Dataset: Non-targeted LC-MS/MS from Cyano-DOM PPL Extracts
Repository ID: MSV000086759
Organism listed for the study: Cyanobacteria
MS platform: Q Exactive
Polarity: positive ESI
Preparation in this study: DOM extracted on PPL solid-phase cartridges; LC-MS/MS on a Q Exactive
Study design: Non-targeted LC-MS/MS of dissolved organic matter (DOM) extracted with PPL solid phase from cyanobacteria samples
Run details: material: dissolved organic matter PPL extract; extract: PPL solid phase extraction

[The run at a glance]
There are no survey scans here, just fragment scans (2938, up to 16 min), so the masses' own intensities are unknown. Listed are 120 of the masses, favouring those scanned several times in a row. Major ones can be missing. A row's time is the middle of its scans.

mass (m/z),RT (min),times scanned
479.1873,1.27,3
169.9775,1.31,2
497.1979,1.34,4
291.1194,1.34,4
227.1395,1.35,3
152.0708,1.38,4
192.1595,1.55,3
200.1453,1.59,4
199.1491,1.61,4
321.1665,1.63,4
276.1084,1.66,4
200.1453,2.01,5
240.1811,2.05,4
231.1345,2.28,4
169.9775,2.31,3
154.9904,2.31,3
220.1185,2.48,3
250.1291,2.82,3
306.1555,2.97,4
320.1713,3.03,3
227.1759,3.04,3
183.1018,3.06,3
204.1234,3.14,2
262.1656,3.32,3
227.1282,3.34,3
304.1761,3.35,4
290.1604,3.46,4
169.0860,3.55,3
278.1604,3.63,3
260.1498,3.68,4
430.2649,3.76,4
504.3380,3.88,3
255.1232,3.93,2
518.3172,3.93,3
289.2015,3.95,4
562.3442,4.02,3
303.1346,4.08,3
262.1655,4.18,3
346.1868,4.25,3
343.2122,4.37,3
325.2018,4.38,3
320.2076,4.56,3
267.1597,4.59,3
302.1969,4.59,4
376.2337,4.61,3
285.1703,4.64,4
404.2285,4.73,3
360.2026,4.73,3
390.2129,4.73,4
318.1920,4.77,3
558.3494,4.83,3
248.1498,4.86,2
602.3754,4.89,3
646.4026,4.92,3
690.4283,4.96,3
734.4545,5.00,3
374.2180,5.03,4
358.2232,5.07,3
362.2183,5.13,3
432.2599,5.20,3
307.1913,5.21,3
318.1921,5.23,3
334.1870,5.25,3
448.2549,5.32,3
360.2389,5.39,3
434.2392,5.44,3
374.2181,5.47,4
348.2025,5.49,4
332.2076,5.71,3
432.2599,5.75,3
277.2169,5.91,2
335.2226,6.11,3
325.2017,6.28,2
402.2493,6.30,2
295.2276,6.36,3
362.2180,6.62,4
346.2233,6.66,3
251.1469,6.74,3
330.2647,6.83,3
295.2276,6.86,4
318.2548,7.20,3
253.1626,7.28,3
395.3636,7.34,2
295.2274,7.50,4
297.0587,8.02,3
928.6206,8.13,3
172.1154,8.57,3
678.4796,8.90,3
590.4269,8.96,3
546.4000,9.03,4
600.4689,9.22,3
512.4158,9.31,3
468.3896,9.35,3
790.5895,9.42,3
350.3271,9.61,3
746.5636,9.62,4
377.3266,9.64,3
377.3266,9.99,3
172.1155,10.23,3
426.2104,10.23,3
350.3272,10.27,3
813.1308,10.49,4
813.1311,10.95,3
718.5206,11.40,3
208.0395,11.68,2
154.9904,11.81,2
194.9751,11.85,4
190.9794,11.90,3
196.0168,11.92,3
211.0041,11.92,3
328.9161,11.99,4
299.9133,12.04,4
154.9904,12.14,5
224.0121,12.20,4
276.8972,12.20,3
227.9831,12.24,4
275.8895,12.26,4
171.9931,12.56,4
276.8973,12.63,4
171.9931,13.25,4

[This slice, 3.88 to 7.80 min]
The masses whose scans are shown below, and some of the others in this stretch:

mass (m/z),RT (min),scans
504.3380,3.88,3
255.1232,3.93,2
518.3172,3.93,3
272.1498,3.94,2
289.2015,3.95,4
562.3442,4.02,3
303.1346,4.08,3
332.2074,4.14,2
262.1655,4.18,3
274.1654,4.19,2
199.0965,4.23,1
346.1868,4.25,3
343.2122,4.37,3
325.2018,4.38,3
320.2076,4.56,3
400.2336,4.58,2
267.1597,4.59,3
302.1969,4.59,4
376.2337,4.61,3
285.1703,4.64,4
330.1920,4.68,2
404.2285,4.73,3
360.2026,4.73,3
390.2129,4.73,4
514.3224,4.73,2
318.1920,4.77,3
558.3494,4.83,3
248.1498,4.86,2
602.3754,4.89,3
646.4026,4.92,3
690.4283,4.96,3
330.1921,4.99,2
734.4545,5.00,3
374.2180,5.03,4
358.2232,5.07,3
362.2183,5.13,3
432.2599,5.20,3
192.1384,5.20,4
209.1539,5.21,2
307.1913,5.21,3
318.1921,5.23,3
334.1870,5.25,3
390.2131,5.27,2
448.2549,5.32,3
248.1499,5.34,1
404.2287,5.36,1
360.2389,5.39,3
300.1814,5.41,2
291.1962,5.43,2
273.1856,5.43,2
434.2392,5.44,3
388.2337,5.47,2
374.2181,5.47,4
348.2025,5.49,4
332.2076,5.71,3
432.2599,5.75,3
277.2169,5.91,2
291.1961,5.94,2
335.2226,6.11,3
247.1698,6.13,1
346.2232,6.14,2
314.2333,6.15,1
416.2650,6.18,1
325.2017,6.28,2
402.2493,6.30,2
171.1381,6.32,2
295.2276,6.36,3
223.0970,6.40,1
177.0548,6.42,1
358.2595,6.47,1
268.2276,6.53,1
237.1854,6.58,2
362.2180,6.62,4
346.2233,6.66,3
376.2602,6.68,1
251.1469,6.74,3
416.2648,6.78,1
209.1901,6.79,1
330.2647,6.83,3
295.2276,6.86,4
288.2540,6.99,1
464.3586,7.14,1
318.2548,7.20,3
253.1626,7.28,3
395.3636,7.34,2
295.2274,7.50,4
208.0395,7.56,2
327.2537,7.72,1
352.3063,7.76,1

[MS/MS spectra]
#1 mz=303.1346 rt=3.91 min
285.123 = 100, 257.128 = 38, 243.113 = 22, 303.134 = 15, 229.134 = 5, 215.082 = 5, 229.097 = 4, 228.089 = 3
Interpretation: Composition C16H19N2O4+; not identified further. Confidence 1.00.
Fragment ions: 303.134 C16H19N2O4+ (precursor); 285.123 C16H17N2O3+ (H2O lost); 257.128 C15H17N2O2+ (CH2O2 lost); 243.113 C14H15N2O2+ (C2H4O2 lost); 229.134 C14H17N2O+ (C2H2O3 lost); 215.082 C12H11N2O2+ (C4H8O2 lost)

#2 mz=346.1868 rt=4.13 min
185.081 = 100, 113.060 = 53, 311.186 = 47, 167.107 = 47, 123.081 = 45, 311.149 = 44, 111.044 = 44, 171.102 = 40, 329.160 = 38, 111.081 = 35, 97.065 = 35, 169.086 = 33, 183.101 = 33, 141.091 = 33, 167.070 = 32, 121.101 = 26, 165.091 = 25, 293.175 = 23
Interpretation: Ion C16H28NO7+, likely [M+NH4]+ of C16H24O7; structure open. Confidence 0.96.
Fragment ions: 329.160 C16H25O7+ (NH3 lost); 311.149 C16H23O6+ (H2O + NH3 lost); 185.081 C9H13O4+; 183.101 C10H15O3+; 171.102 C9H15O3+; 169.086 C9H13O3+; 167.107 C10H15O2+; 167.070 C9H11O3+; 165.091 C10H13O2+; 141.091 C8H13O2+; 123.081 C8H11O+; 121.101 C9H13+; 113.060 C6H9O2+; 111.081 C7H11O+; 111.044 C6H7O2+; 97.065 C6H9O+

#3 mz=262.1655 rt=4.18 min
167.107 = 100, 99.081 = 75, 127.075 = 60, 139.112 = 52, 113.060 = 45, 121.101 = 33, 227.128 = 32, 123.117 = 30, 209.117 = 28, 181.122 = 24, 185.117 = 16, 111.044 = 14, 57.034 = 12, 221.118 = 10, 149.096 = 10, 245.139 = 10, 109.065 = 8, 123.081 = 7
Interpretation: Ion C12H24NO5+, likely [M+NH4]+ of C12H20O5; structure open. Confidence 0.98.
Fragment ions: 245.139 C12H21O5+ (NH3 lost); 227.128 C12H19O4+ (H2O + NH3 lost); 209.117 C12H17O3+ (2 H2O + NH3 lost); 185.117 C10H17O3+ (C2H7NO2 lost); 181.122 C11H17O2+; 167.107 C10H15O2+; 149.096 C10H13O+; 139.112 C9H15O+; 127.075 C7H11O2+; 123.117 C9H15+; 123.081 C8H11O+; 121.101 C9H13+; 113.060 C6H9O2+; 111.044 C6H7O2+; 109.065 C7H9O+; 99.081 C6H11O+; 57.034 C3H5O+

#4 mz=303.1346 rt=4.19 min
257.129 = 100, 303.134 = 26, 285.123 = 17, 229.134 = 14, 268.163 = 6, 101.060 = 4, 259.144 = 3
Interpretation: Composition C16H19N2O4+; not identified further. Confidence 1.00.
Fragment ions: 303.134 C16H19N2O4+ (precursor); 285.123 C16H17N2O3+ (H2O lost); 257.129 C15H17N2O2+ (CH2O2 lost); 229.134 C14H17N2O+ (C2H2O3 lost)

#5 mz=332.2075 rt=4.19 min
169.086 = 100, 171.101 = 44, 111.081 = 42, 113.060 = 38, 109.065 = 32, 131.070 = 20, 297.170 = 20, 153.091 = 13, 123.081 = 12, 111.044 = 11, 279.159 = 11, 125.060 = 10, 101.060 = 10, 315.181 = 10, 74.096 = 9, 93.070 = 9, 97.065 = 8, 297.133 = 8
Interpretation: Composition C16H30NO6+; not identified further. Confidence 0.98.
Fragment ions: 315.181 C16H27O6+ (NH3 lost); 297.170 C16H25O5+ (H2O + NH3 lost); 279.159 C16H23O4+ (2 H2O + NH3 lost); 171.101 C9H15O3+; 169.086 C9H13O3+; 153.091 C9H13O2+; 131.070 C6H11O3+; 125.060 C7H9O2+; 123.081 C8H11O+; 113.060 C6H9O2+; 111.081 C7H11O+; 111.044 C6H7O2+; 109.065 C7H9O+; 101.060 C5H9O2+; 97.065 C6H9O+; 93.070 C7H9+

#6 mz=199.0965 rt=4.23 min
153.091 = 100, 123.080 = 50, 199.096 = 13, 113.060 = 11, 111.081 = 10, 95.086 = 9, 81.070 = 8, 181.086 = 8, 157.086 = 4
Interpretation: Composition C10H15O4+; not identified further. Confidence 0.97.
Fragment ions: 199.096 C10H15O4+ (precursor); 181.086 C10H13O3+ (H2O lost); 157.086 C8H13O3+ (C2H2O lost); 153.091 C9H13O2+ (CH2O2 lost); 123.080 C8H11O+ (C2H4O3 lost); 113.060 C6H9O2+ (C4H6O2 lost); 111.081 C7H11O+ (C3H4O3 lost); 95.086 C7H11+; 81.070 C6H9+

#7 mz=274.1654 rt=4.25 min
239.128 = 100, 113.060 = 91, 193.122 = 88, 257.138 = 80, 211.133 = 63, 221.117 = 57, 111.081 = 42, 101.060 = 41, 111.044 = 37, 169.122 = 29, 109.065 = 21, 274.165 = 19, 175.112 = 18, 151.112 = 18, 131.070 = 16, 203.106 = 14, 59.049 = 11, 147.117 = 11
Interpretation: Ion C13H24NO5+, likely [M+NH4]+ of C13H20O5; structure open. Confidence 0.99.
Fragment ions: 274.165 C13H24NO5+ (precursor); 257.138 C13H21O5+ (NH3 lost); 239.128 C13H19O4+ (H2O + NH3 lost); 221.117 C13H17O3+ (2 H2O + NH3 lost); 211.133 C12H19O3+ (CH5NO2 lost); 203.106 C13H15O2+; 193.122 C12H17O2+; 175.112 C12H15O+; 169.122 C10H17O2+; 151.112 C10H15O+; 147.117 C11H15+; 131.070 C6H11O3+; 113.060 C6H9O2+; 111.081 C7H11O+; 111.044 C6H7O2+; 109.065 C7H9O+; 101.060 C5H9O2+; 59.049 C3H7O+
Candidates for C13H20O5 [M+NH4]+, with the chance of each: CC1CC(C)(C2OC(=O)C(C)C(O)C2C)OC1=O, p=37%; CC(=O)C1(C)CC2(O)CC(C)(C(C)=O)OC2(C)O1, p=8%; not listed, p=55%

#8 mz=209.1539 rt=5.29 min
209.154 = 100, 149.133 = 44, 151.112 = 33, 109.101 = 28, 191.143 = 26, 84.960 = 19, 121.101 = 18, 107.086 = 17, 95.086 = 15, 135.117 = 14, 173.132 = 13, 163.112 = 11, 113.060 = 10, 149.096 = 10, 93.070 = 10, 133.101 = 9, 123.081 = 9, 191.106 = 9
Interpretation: Composition C13H21O2+; not identified further. Confidence 1.00.
Fragment ions: 209.154 C13H21O2+ (precursor); 191.143 C13H19O+ (H2O lost); 173.132 C13H17+ (2 H2O lost); 163.112 C11H15O+ (C2H6O lost); 151.112 C10H15O+ (C3H6O lost); 149.133 C11H17+ (C2H4O2 lost); 149.096 C10H13O+ (C3H8O lost); 135.117 C10H15+ (C3H6O2 lost); 133.101 C10H13+ (C3H8O2 lost); 123.081 C8H11O+ (C5H10O lost); 121.101 C9H13+ (C4H8O2 lost); 113.060 C6H9O2+ (C7H12 lost); 109.101 C8H13+; 107.086 C8H11+; 95.086 C7H11+; 93.070 C7H9+

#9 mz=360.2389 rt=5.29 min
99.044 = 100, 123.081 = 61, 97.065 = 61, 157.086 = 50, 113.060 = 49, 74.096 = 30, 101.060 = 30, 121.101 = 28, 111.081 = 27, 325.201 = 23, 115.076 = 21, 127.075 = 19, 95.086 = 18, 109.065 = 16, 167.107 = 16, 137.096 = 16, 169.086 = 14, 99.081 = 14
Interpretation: Composition C18H34NO6+; not identified further. Confidence 0.99.
Fragment ions: 325.201 C18H29O5+ (H2O + NH3 lost); 169.086 C9H13O3+; 167.107 C10H15O2+; 157.086 C8H13O3+; 137.096 C9H13O+; 127.075 C7H11O2+; 123.081 C8H11O+; 121.101 C9H13+; 115.076 C6H11O2+; 113.060 C6H9O2+; 111.081 C7H11O+; 109.065 C7H9O+; 101.060 C5H9O2+; 99.081 C6H11O+; 99.044 C5H7O2+; 97.065 C6H9O+; 95.086 C7H11+

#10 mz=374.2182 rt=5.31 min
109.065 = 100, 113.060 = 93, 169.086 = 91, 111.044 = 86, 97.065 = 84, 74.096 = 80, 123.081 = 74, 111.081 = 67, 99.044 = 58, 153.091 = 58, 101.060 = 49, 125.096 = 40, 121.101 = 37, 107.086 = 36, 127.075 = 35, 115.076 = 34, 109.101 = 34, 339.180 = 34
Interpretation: Ion formula probably C18H32NO7+. Confidence 0.80.
Fragment ions: 339.180 C18H27O6+ (H2O + NH3 lost); 169.086 C9H13O3+; 153.091 C9H13O2+; 127.075 C7H11O2+; 125.096 C8H13O+; 123.081 C8H11O+; 121.101 C9H13+; 115.076 C6H11O2+; 113.060 C6H9O2+; 111.081 C7H11O+; 111.044 C6H7O2+; 109.101 C8H13+; 109.065 C7H9O+; 107.086 C8H11+; 101.060 C5H9O2+; 99.044 C5H7O2+; 97.065 C6H9O+

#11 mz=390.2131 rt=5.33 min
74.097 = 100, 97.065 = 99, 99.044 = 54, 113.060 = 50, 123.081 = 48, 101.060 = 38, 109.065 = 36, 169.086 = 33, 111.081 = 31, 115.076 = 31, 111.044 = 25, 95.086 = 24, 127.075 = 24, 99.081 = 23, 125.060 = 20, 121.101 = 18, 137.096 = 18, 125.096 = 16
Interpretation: Composition C18H32NO8+; not identified further. Confidence 0.91.
Fragment ions: 169.086 C9H13O3+; 137.096 C9H13O+; 127.075 C7H11O2+; 125.096 C8H13O+; 125.060 C7H9O2+; 123.081 C8H11O+; 121.101 C9H13+; 115.076 C6H11O2+; 113.060 C6H9O2+; 111.081 C7H11O+; 111.044 C6H7O2+; 109.065 C7H9O+; 101.060 C5H9O2+; 99.081 C6H11O+; 99.044 C5H7O2+; 97.065 C6H9O+; 95.086 C7H11+

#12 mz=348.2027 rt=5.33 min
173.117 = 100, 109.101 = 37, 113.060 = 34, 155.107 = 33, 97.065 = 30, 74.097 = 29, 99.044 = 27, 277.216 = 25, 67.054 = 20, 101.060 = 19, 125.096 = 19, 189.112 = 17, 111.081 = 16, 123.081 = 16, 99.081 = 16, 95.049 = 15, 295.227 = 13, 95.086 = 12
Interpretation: Ion formula probably C16H30NO7+. Confidence 0.90.
Fragment ions: 189.112 C9H17O4+; 173.117 C9H17O3+; 155.107 C9H15O2+; 125.096 C8H13O+; 123.081 C8H11O+; 113.060 C6H9O2+; 111.081 C7H11O+; 109.101 C8H13+; 101.060 C5H9O2+; 99.081 C6H11O+; 99.044 C5H7O2+; 97.065 C6H9O+; 95.086 C7H11+; 95.049 C6H7O+; 67.054 C5H7+

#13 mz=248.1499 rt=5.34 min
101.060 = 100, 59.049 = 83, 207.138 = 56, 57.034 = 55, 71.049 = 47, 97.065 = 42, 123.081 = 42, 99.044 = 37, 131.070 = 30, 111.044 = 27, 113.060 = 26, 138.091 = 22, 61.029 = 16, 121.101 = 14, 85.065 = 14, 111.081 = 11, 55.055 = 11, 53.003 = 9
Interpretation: Composition C11H22NO5+; not identified further. Confidence 1.00.
Fragment ions: 131.070 C6H11O3+; 123.081 C8H11O+; 121.101 C9H13+; 113.060 C6H9O2+; 111.081 C7H11O+; 111.044 C6H7O2+; 101.060 C5H9O2+; 99.044 C5H7O2+; 97.065 C6H9O+; 85.065 C5H9O+; 71.049 C4H7O+; 61.029 C2H5O2+; 59.049 C3H7O+; 57.034 C3H5O+; 55.055 C4H7+; 53.003 C3HO+

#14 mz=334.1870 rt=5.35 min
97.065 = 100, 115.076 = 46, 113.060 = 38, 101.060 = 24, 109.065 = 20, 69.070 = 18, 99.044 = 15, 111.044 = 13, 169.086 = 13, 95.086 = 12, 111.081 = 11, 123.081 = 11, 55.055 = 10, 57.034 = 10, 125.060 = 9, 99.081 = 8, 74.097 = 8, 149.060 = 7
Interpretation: Composition C15H28NO7+; not identified further. Confidence 0.97.
Fragment ions: 169.086 C9H13O3+; 149.060 C9H9O2+; 125.060 C7H9O2+; 123.081 C8H11O+; 115.076 C6H11O2+; 113.060 C6H9O2+; 111.081 C7H11O+; 111.044 C6H7O2+; 109.065 C7H9O+; 101.060 C5H9O2+; 99.081 C6H11O+; 99.044 C5H7O2+; 97.065 C6H9O+; 95.086 C7H11+; 69.070 C5H9+; 57.034 C3H5O+; 55.055 C4H7+

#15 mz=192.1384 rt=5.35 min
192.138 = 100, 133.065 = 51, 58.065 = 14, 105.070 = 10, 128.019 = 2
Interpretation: Composition C12H18NO+; not identified further. Confidence 0.91.
Fragment ions: 192.138 C12H18NO+ (precursor); 133.065 C9H9O+ (C3H9N lost); 105.070 C8H9+ (C4H9NO lost); 58.065 C3H8N+

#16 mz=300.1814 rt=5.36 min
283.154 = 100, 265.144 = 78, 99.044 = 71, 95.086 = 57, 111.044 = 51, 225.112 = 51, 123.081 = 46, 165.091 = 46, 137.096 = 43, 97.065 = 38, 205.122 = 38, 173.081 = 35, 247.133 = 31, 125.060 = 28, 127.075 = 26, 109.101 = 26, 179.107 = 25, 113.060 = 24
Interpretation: Composition C15H26NO5+; not identified further. Confidence 1.00.
Fragment ions: 283.154 C15H23O5+ (NH3 lost); 265.144 C15H21O4+ (H2O + NH3 lost); 247.133 C15H19O3+ (2 H2O + NH3 lost); 225.112 C12H17O4+ (C3H9NO lost); 205.122 C13H17O2+; 179.107 C11H15O2+; 173.081 C8H13O4+; 165.091 C10H13O2+; 137.096 C9H13O+; 127.075 C7H11O2+; 125.060 C7H9O2+; 123.081 C8H11O+; 113.060 C6H9O2+; 111.044 C6H7O2+; 109.101 C8H13+; 99.044 C5H7O2+; 97.065 C6H9O+; 95.086 C7H11+

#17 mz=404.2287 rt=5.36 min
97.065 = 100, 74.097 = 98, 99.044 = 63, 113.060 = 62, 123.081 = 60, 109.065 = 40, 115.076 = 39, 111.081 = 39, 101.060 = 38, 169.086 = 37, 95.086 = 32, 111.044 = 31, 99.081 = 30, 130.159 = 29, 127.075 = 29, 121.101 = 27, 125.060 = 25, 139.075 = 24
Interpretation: Composition C19H34NO8+; not identified further. Confidence 0.92.
Fragment ions: 169.086 C9H13O3+; 139.075 C8H11O2+; 127.075 C7H11O2+; 125.060 C7H9O2+; 123.081 C8H11O+; 121.101 C9H13+; 115.076 C6H11O2+; 113.060 C6H9O2+; 111.081 C7H11O+; 111.044 C6H7O2+; 109.065 C7H9O+; 101.060 C5H9O2+; 99.081 C6H11O+; 99.044 C5H7O2+; 97.065 C6H9O+; 95.086 C7H11+

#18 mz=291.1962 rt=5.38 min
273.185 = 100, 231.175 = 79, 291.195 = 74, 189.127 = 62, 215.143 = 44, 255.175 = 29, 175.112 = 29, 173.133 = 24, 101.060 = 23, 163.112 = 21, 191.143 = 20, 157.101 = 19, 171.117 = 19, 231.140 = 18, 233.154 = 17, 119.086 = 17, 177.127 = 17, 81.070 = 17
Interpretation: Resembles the [M+H]+ spectrum of Medrysone (CC(=O)C1CCC2C3CC(C)C4=CC(=O)CCC4(C)C3C(O)CC12C, m/z 345.2424); the precursor differs by -C4H6. (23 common, 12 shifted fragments) That gives C18H26O3 ([M+H]+). The scaffold is a hypothesis.
Fragment ions: 291.195 C18H27O3+ (precursor); 273.185 C18H25O2+ (H2O lost); 255.175 C18H23O+ (2 H2O lost); 231.175 C16H23O+ (C2H4O2 lost); 215.143 C15H19O+ (C3H8O2 lost); 191.143 C13H19O+; 189.127 C13H17O+; 177.127 C12H17O+; 175.112 C12H15O+; 173.133 C13H17+; 171.117 C13H15+; 163.112 C11H15O+; 157.101 C12H13+; 119.086 C9H11+; 81.070 C6H9+

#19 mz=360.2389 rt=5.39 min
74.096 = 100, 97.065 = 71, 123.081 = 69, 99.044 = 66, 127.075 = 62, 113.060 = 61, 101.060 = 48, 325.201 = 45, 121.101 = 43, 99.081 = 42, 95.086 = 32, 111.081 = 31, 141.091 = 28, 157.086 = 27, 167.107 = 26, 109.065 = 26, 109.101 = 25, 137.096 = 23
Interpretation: Composition C18H34NO6+; not identified further. Confidence 0.93.
Fragment ions: 325.201 C18H29O5+ (H2O + NH3 lost); 167.107 C10H15O2+; 157.086 C8H13O3+; 141.091 C8H13O2+; 137.096 C9H13O+; 127.075 C7H11O2+; 123.081 C8H11O+; 121.101 C9H13+; 113.060 C6H9O2+; 111.081 C7H11O+; 109.101 C8H13+; 109.065 C7H9O+; 101.060 C5H9O2+; 99.081 C6H11O+; 99.044 C5H7O2+; 97.065 C6H9O+; 95.086 C7H11+

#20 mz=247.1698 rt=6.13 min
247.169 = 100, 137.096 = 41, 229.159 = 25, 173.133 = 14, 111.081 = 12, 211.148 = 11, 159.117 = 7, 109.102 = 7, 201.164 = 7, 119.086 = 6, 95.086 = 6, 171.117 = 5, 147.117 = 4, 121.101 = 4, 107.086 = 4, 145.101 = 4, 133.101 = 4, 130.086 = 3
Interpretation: Composition C16H23O2+; not identified further. Confidence 1.00.
Fragment ions: 247.169 C16H23O2+ (precursor); 229.159 C16H21O+ (H2O lost); 211.148 C16H19+ (2 H2O lost); 201.164 C15H21+ (CH2O2 lost); 173.133 C13H17+ (C3H6O2 lost); 171.117 C13H15+ (C3H8O2 lost); 159.117 C12H15+ (C4H8O2 lost); 147.117 C11H15+; 145.101 C11H13+; 137.096 C9H13O+; 133.101 C10H13+; 121.101 C9H13+; 119.086 C9H11+; 111.081 C7H11O+; 109.102 C8H13+; 107.086 C8H11+; 95.086 C7H11+

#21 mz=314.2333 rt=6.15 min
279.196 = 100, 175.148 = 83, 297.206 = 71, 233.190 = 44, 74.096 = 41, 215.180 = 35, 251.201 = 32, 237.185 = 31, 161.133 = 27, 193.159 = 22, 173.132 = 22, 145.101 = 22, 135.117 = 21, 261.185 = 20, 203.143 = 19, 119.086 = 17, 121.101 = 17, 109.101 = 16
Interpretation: Composition C17H32NO4+; not identified further. Confidence 0.96.
Fragment ions: 297.206 C17H29O4+ (NH3 lost); 279.196 C17H27O3+ (H2O + NH3 lost); 261.185 C17H25O2+ (2 H2O + NH3 lost); 251.201 C16H27O2+ (CH5NO2 lost); 237.185 C15H25O2+ (C2H7NO2 lost); 233.190 C16H25O+; 215.180 C16H23+; 203.143 C14H19O+; 193.159 C13H21O+; 161.133 C12H17+; 145.101 C11H13+; 135.117 C10H15+; 121.101 C9H13+; 119.086 C9H11+; 109.101 C8H13+

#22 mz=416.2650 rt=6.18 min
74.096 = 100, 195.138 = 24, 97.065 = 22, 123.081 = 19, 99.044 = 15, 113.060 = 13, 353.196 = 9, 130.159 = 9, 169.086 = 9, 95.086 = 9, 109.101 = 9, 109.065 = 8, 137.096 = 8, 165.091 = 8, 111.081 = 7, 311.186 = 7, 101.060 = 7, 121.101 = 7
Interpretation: Composition C21H38NO7+; not identified further. Confidence 0.91.
Fragment ions: 353.196 C19H29O6+; 311.186 C17H27O5+; 195.138 C12H19O2+; 169.086 C9H13O3+; 165.091 C10H13O2+; 137.096 C9H13O+; 123.081 C8H11O+; 121.101 C9H13+; 113.060 C6H9O2+; 111.081 C7H11O+; 109.101 C8H13+; 109.065 C7H9O+; 101.060 C5H9O2+; 99.044 C5H7O2+; 97.065 C6H9O+; 95.086 C7H11+

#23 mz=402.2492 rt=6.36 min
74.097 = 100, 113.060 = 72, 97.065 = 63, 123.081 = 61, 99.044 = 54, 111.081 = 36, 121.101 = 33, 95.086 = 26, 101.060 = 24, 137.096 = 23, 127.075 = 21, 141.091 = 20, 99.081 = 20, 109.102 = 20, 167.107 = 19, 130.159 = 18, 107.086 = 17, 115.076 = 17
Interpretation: Ion formula probably C20H36NO7+. Confidence 0.80.
Fragment ions: 167.107 C10H15O2+; 141.091 C8H13O2+; 137.096 C9H13O+; 127.075 C7H11O2+; 123.081 C8H11O+; 121.101 C9H13+; 115.076 C6H11O2+; 113.060 C6H9O2+; 111.081 C7H11O+; 109.102 C8H13+; 107.086 C8H11+; 101.060 C5H9O2+; 99.081 C6H11O+; 99.044 C5H7O2+; 97.065 C6H9O+; 95.086 C7H11+

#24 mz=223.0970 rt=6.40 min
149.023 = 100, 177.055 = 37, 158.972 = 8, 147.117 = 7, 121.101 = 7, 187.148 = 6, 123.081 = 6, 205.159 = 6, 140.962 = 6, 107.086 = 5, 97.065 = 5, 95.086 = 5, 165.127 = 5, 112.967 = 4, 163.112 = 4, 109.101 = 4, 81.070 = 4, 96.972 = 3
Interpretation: [M+H]+ of C12H14O4; best candidate, uncertain: Diethyl phthalate, CCOC(=O)c1ccccc1C(=O)OCC. Confidence 0.61. Likely class: Benzene and substituted derivatives.
Fragment ions: 177.055 C10H9O3+ (C2H6O lost); 149.023 C8H5O3+ (C4H10O lost); 123.081 C8H11O+; 121.101 C9H13+; 107.086 C8H11+; 97.065 C6H9O+; 95.086 C7H11+
Candidates for C12H14O4 [M+H]+, with the chance of each: Diethyl phthalate, CCOC(=O)c1ccccc1C(=O)OCC, p=61%; Monobutyl phthalate, CCCCOC(=O)c1ccccc1C(=O)O, p=6%; not listed, p=33%

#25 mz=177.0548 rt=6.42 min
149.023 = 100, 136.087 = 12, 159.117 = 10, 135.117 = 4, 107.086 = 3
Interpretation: Ion formula probably C10H9O3+. May be an in-source fragment. Confidence 0.77.
Fragment ions: 149.023 C8H5O3+ (C2H4 lost)

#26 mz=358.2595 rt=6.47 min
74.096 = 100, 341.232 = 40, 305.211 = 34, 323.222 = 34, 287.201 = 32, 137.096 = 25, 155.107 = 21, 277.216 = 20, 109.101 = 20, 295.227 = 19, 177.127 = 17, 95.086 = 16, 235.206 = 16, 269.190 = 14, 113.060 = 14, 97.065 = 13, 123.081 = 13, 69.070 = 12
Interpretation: Composition C19H36NO5+; not identified further. Confidence 1.00.
Fragment ions: 341.232 C19H33O5+ (NH3 lost); 323.222 C19H31O4+ (H2O + NH3 lost); 305.211 C19H29O3+ (2 H2O + NH3 lost); 295.227 C18H31O3+ (CH5NO2 lost); 287.201 C19H27O2+; 277.216 C18H29O2+; 269.190 C19H25O+; 235.206 C16H27O+; 177.127 C12H17O+; 155.107 C9H15O2+; 137.096 C9H13O+; 123.081 C8H11O+; 113.060 C6H9O2+; 109.101 C8H13+; 97.065 C6H9O+; 95.086 C7H11+; 69.070 C5H9+

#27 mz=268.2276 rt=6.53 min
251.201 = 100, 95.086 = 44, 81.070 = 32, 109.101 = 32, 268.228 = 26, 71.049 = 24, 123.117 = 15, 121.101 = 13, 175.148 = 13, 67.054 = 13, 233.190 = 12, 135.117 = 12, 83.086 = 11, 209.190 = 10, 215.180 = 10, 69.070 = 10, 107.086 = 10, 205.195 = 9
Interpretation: Composition C16H30NO2+; not identified further. Confidence 0.98.
Fragment ions: 268.228 C16H30NO2+ (precursor); 251.201 C16H27O2+ (NH3 lost); 233.190 C16H25O+ (H2O + NH3 lost); 215.180 C16H23+ (2 H2O + NH3 lost); 209.190 C14H25O+ (C2H5NO lost); 205.195 C15H25+ (CH5NO2 lost); 175.148 C13H19+; 135.117 C10H15+; 123.117 C9H15+; 121.101 C9H13+; 109.101 C8H13+; 107.086 C8H11+; 95.086 C7H11+; 83.086 C6H11+; 81.070 C6H9+; 71.049 C4H7O+; 69.070 C5H9+; 67.054 C5H7+

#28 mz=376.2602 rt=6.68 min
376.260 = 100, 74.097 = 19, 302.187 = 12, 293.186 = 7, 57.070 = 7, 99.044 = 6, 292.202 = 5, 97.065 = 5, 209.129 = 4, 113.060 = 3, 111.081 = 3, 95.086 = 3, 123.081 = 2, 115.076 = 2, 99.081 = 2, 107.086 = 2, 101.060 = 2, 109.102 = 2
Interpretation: Ion C21H34N3O3+, likely [M+H]+ of C21H33N3O3; structure open. Confidence 0.82.
Fragment ions: 376.260 C21H34N3O3+ (precursor); 302.187 C17H24N3O2+ (C4H10O lost); 293.186 C16H25N2O3+ (C5H9N lost); 292.202 C16H26N3O2+ (C5H8O lost); 209.129 C11H17N2O2+; 123.081 C8H11O+; 115.076 C6H11O2+; 113.060 C6H9O2+; 111.081 C7H11O+; 109.102 C8H13+; 107.086 C8H11+; 101.060 C5H9O2+; 99.081 C6H11O+; 99.044 C5H7O2+; 97.065 C6H9O+; 95.086 C7H11+; 74.097 C4H12N+; 57.070 C4H9+
Candidates for C21H33N3O3 [M+H]+, with the chance of each: CC(C)(C)C(=O)Nc1cc(NC(=O)C(C)(C)C)cc(NC(=O)C(C)(C)C)c1, p=20%; 16-[(aminocarbonyl)hydrazono]stachan-18-oic acid, CC12CCC3C(CCC4C(C)(C(=O)O)CCCC34C)(CC1=NNC(N)=O)C2, p=5%; not listed, p=75%

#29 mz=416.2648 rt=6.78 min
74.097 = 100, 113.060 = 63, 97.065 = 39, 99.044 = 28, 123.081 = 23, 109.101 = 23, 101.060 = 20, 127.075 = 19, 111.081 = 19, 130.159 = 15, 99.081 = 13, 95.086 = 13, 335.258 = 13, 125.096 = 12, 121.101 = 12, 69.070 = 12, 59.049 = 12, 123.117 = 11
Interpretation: Composition C21H38NO7+; not identified further. Confidence 0.91.
Fragment ions: 127.075 C7H11O2+; 125.096 C8H13O+; 123.117 C9H15+; 123.081 C8H11O+; 121.101 C9H13+; 113.060 C6H9O2+; 111.081 C7H11O+; 109.101 C8H13+; 101.060 C5H9O2+; 99.081 C6H11O+; 99.044 C5H7O2+; 97.065 C6H9O+; 95.086 C7H11+; 69.070 C5H9+; 59.049 C3H7O+

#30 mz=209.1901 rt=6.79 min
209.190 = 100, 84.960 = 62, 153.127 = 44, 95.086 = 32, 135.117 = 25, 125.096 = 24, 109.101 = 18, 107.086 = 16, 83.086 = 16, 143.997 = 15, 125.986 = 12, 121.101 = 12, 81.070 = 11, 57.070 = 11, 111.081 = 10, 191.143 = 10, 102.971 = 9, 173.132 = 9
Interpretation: Composition C14H25O+; not identified further. Confidence 0.97.
Fragment ions: 209.190 C14H25O+ (precursor); 153.127 C10H17O+ (C4H8 lost); 135.117 C10H15+ (C4H10O lost); 125.096 C8H13O+ (C6H12 lost); 121.101 C9H13+ (C5H12O lost); 111.081 C7H11O+ (C7H14 lost); 109.101 C8H13+; 107.086 C8H11+; 95.086 C7H11+; 83.086 C6H11+; 81.070 C6H9+; 57.070 C4H9+

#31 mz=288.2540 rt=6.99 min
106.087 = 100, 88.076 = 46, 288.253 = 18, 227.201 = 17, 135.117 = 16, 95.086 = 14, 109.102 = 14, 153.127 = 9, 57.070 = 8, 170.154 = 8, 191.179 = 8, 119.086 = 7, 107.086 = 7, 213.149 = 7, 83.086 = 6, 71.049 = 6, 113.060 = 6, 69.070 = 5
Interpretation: [M+H]+ of C16H33NO3. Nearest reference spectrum Lauryl diethanolamide, CCCCCCCCCCCC(=O)N(CCO)CCO; the fit is partial, so an isomer is as likely. Chain, branch and double-bond positions are not determined. (Lipids and lipid-like molecules > Fatty Acyls).
Fragment ions: 288.253 C16H34NO3+ (precursor); 227.201 C14H27O2+ (C2H7NO lost); 109.102 C8H13+; 106.087 C4H12NO2+; 95.086 C7H11+; 88.076 C4H10NO+; 83.086 C6H11+; 57.070 C4H9+

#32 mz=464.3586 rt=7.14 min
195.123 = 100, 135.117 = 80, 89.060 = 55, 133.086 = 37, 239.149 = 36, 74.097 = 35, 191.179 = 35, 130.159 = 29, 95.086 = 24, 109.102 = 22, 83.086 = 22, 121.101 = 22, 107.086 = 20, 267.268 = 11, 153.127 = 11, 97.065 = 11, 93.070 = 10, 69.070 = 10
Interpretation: Composition C24H50NO7+; not identified further. Confidence 0.90.
Fragment ions: 267.268 C18H35O+; 239.149 C10H23O6+; 195.123 C8H19O5+; 191.179 C14H23+; 153.127 C10H17O+; 135.117 C10H15+; 121.101 C9H13+; 109.102 C8H13+; 107.086 C8H11+; 97.065 C6H9O+; 95.086 C7H11+; 93.070 C7H9+; 83.086 C6H11+; 69.070 C5H9+

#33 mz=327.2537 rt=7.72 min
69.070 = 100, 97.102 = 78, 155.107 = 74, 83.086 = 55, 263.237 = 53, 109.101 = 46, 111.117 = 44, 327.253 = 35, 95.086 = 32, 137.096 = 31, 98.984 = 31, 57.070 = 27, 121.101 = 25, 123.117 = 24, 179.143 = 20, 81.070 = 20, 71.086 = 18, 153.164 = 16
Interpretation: Composition C19H35O4+; not identified further. Confidence 1.00.
Fragment ions: 327.253 C19H35O4+ (precursor); 263.237 C18H31O+ (CH2O2 + H2O lost); 179.143 C12H19O+; 155.107 C9H15O2+; 153.164 C11H21+; 137.096 C9H13O+; 123.117 C9H15+; 121.101 C9H13+; 111.117 C8H15+; 109.101 C8H13+; 97.102 C7H13+; 95.086 C7H11+; 83.086 C6H11+; 81.070 C6H9+; 71.086 C5H11+; 69.070 C5H9+; 57.070 C4H9+

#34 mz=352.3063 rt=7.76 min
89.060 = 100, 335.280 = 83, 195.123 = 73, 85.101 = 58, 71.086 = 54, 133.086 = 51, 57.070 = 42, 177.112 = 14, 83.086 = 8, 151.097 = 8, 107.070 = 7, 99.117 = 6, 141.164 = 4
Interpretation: Ion C18H42NO5+, likely [M+NH4]+ of C18H38O5; structure open. Confidence 0.96. Likely class: Organooxygen compounds.
Fragment ions: 335.280 C18H39O5+ (NH3 lost); 195.123 C8H19O5+; 151.097 C6H15O4+; 141.164 C10H21+; 107.070 C4H11O3+; 99.117 C7H15+; 85.101 C6H13+; 83.086 C6H11+; 71.086 C5H11+; 57.070 C4H9+
Candidates for C18H38O5 [M+NH4]+, with the chance of each: 2-[2-[2-(2-decoxyethoxy)ethoxy]ethoxy]ethanol, CCCCCCCCCCOCCOCCOCCOCCO, p=37%; 2-[2-[2-[2-(8-methylnonoxy)ethoxy]ethoxy]ethoxy]ethanol, CC(C)CCCCCCCOCCOCCOCCOCCO, p=5%; not listed, p=58%

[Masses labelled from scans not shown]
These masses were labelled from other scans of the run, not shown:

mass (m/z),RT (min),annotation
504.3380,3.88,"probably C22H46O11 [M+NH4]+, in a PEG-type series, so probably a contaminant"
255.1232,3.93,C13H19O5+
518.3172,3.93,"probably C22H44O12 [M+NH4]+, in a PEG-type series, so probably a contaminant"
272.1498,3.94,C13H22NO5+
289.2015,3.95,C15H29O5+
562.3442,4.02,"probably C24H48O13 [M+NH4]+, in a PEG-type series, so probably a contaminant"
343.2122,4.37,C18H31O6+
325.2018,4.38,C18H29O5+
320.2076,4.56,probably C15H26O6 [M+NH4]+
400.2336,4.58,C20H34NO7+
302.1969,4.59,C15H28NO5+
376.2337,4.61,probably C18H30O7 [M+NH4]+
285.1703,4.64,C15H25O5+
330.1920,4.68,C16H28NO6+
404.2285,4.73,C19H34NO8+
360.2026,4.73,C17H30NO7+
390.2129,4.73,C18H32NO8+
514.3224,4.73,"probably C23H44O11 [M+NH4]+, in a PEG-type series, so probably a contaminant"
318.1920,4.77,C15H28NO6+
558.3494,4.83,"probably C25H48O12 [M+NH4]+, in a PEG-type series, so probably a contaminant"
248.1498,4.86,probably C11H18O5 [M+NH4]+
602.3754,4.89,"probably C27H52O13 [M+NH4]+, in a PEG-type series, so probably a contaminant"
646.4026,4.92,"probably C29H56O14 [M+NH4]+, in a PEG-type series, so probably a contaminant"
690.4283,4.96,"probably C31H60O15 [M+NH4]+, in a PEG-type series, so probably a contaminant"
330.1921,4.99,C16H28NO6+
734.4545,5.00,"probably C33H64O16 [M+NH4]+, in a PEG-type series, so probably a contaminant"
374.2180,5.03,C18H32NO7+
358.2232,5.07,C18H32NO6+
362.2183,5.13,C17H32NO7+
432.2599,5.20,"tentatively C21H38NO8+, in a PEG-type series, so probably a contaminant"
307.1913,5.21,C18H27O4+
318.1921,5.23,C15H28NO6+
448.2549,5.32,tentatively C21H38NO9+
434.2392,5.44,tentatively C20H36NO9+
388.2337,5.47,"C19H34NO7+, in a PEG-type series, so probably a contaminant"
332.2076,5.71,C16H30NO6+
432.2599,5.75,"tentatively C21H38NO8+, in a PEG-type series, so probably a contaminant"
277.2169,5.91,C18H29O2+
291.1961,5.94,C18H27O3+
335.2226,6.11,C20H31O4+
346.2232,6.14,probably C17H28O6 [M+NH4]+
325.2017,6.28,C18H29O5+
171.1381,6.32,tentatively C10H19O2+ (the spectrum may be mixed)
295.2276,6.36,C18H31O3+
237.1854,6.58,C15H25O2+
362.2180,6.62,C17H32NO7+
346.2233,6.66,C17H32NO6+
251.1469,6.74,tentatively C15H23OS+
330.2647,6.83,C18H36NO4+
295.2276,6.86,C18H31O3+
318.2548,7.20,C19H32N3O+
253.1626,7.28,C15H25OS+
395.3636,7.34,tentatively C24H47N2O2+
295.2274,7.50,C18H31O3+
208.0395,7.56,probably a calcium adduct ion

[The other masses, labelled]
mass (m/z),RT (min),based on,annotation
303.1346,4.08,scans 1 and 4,C16H19N2O4+
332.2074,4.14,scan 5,C16H30NO6+
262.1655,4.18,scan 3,probably C12H20O5 [M+NH4]+
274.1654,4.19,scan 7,probably C13H20O5 [M+NH4]+
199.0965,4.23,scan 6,C10H15O4+
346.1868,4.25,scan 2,probably C16H24O7 [M+NH4]+
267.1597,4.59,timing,probably [M+H-2H2O]+ of the molecule that gives 320.2076 (C15H26O6)
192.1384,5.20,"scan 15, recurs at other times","C12H18NO+ (perhaps background, or a peak's tail)"
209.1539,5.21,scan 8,C13H21O2+
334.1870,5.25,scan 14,C15H28NO7+
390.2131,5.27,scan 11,C18H32NO8+
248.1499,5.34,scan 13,C11H22NO5+
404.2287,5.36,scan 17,C19H34NO8+
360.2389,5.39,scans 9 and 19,C18H34NO6+
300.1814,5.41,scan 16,"C15H26NO5+, in a PEG-type series, so probably a contaminant"
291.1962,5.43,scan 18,probably C18H26O3 [M+H]+
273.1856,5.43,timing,probably [M+H-H2O]+ of the molecule that gives 291.1962 (C18H26O3)
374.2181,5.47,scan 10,tentatively C18H32NO7+
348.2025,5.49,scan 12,tentatively C16H30NO7+
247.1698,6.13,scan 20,C16H23O2+
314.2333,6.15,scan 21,C17H32NO4+
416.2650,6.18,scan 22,C21H38NO7+
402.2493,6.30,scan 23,tentatively C20H36NO7+
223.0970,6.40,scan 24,"tentatively Diethyl phthalate, C12H14O4 [M+H]+, usually a lab contaminant"
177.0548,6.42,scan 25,tentatively C10H9O3+
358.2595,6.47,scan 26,C19H36NO5+
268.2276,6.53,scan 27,C16H30NO2+
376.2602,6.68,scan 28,probably C21H33N3O3 [M+H]+
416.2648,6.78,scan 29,C21H38NO7+
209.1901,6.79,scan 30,C14H25O+
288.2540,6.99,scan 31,"tentatively Lauryl diethanolamide or an isomer, C16H33NO3 [M+H]+, usually a lab contaminant"
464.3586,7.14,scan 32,"C24H50NO7+, in a PEG-type series, so probably a contaminant"
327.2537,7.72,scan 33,C19H35O4+
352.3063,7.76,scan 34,"probably C18H38O5 [M+NH4]+, in a PEG-type series, so probably a contaminant"

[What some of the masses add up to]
- At 4.56 min, 2 masses probably come from one molecule, C15H26O6: 320.2076 [M+NH4]+ and 267.1597 [M+H-2H2O]+.
- At 5.43 min, 2 masses probably come from one molecule, C18H26O3: 291.1962 [M+H]+ and 273.1856 [M+H-H2O]+.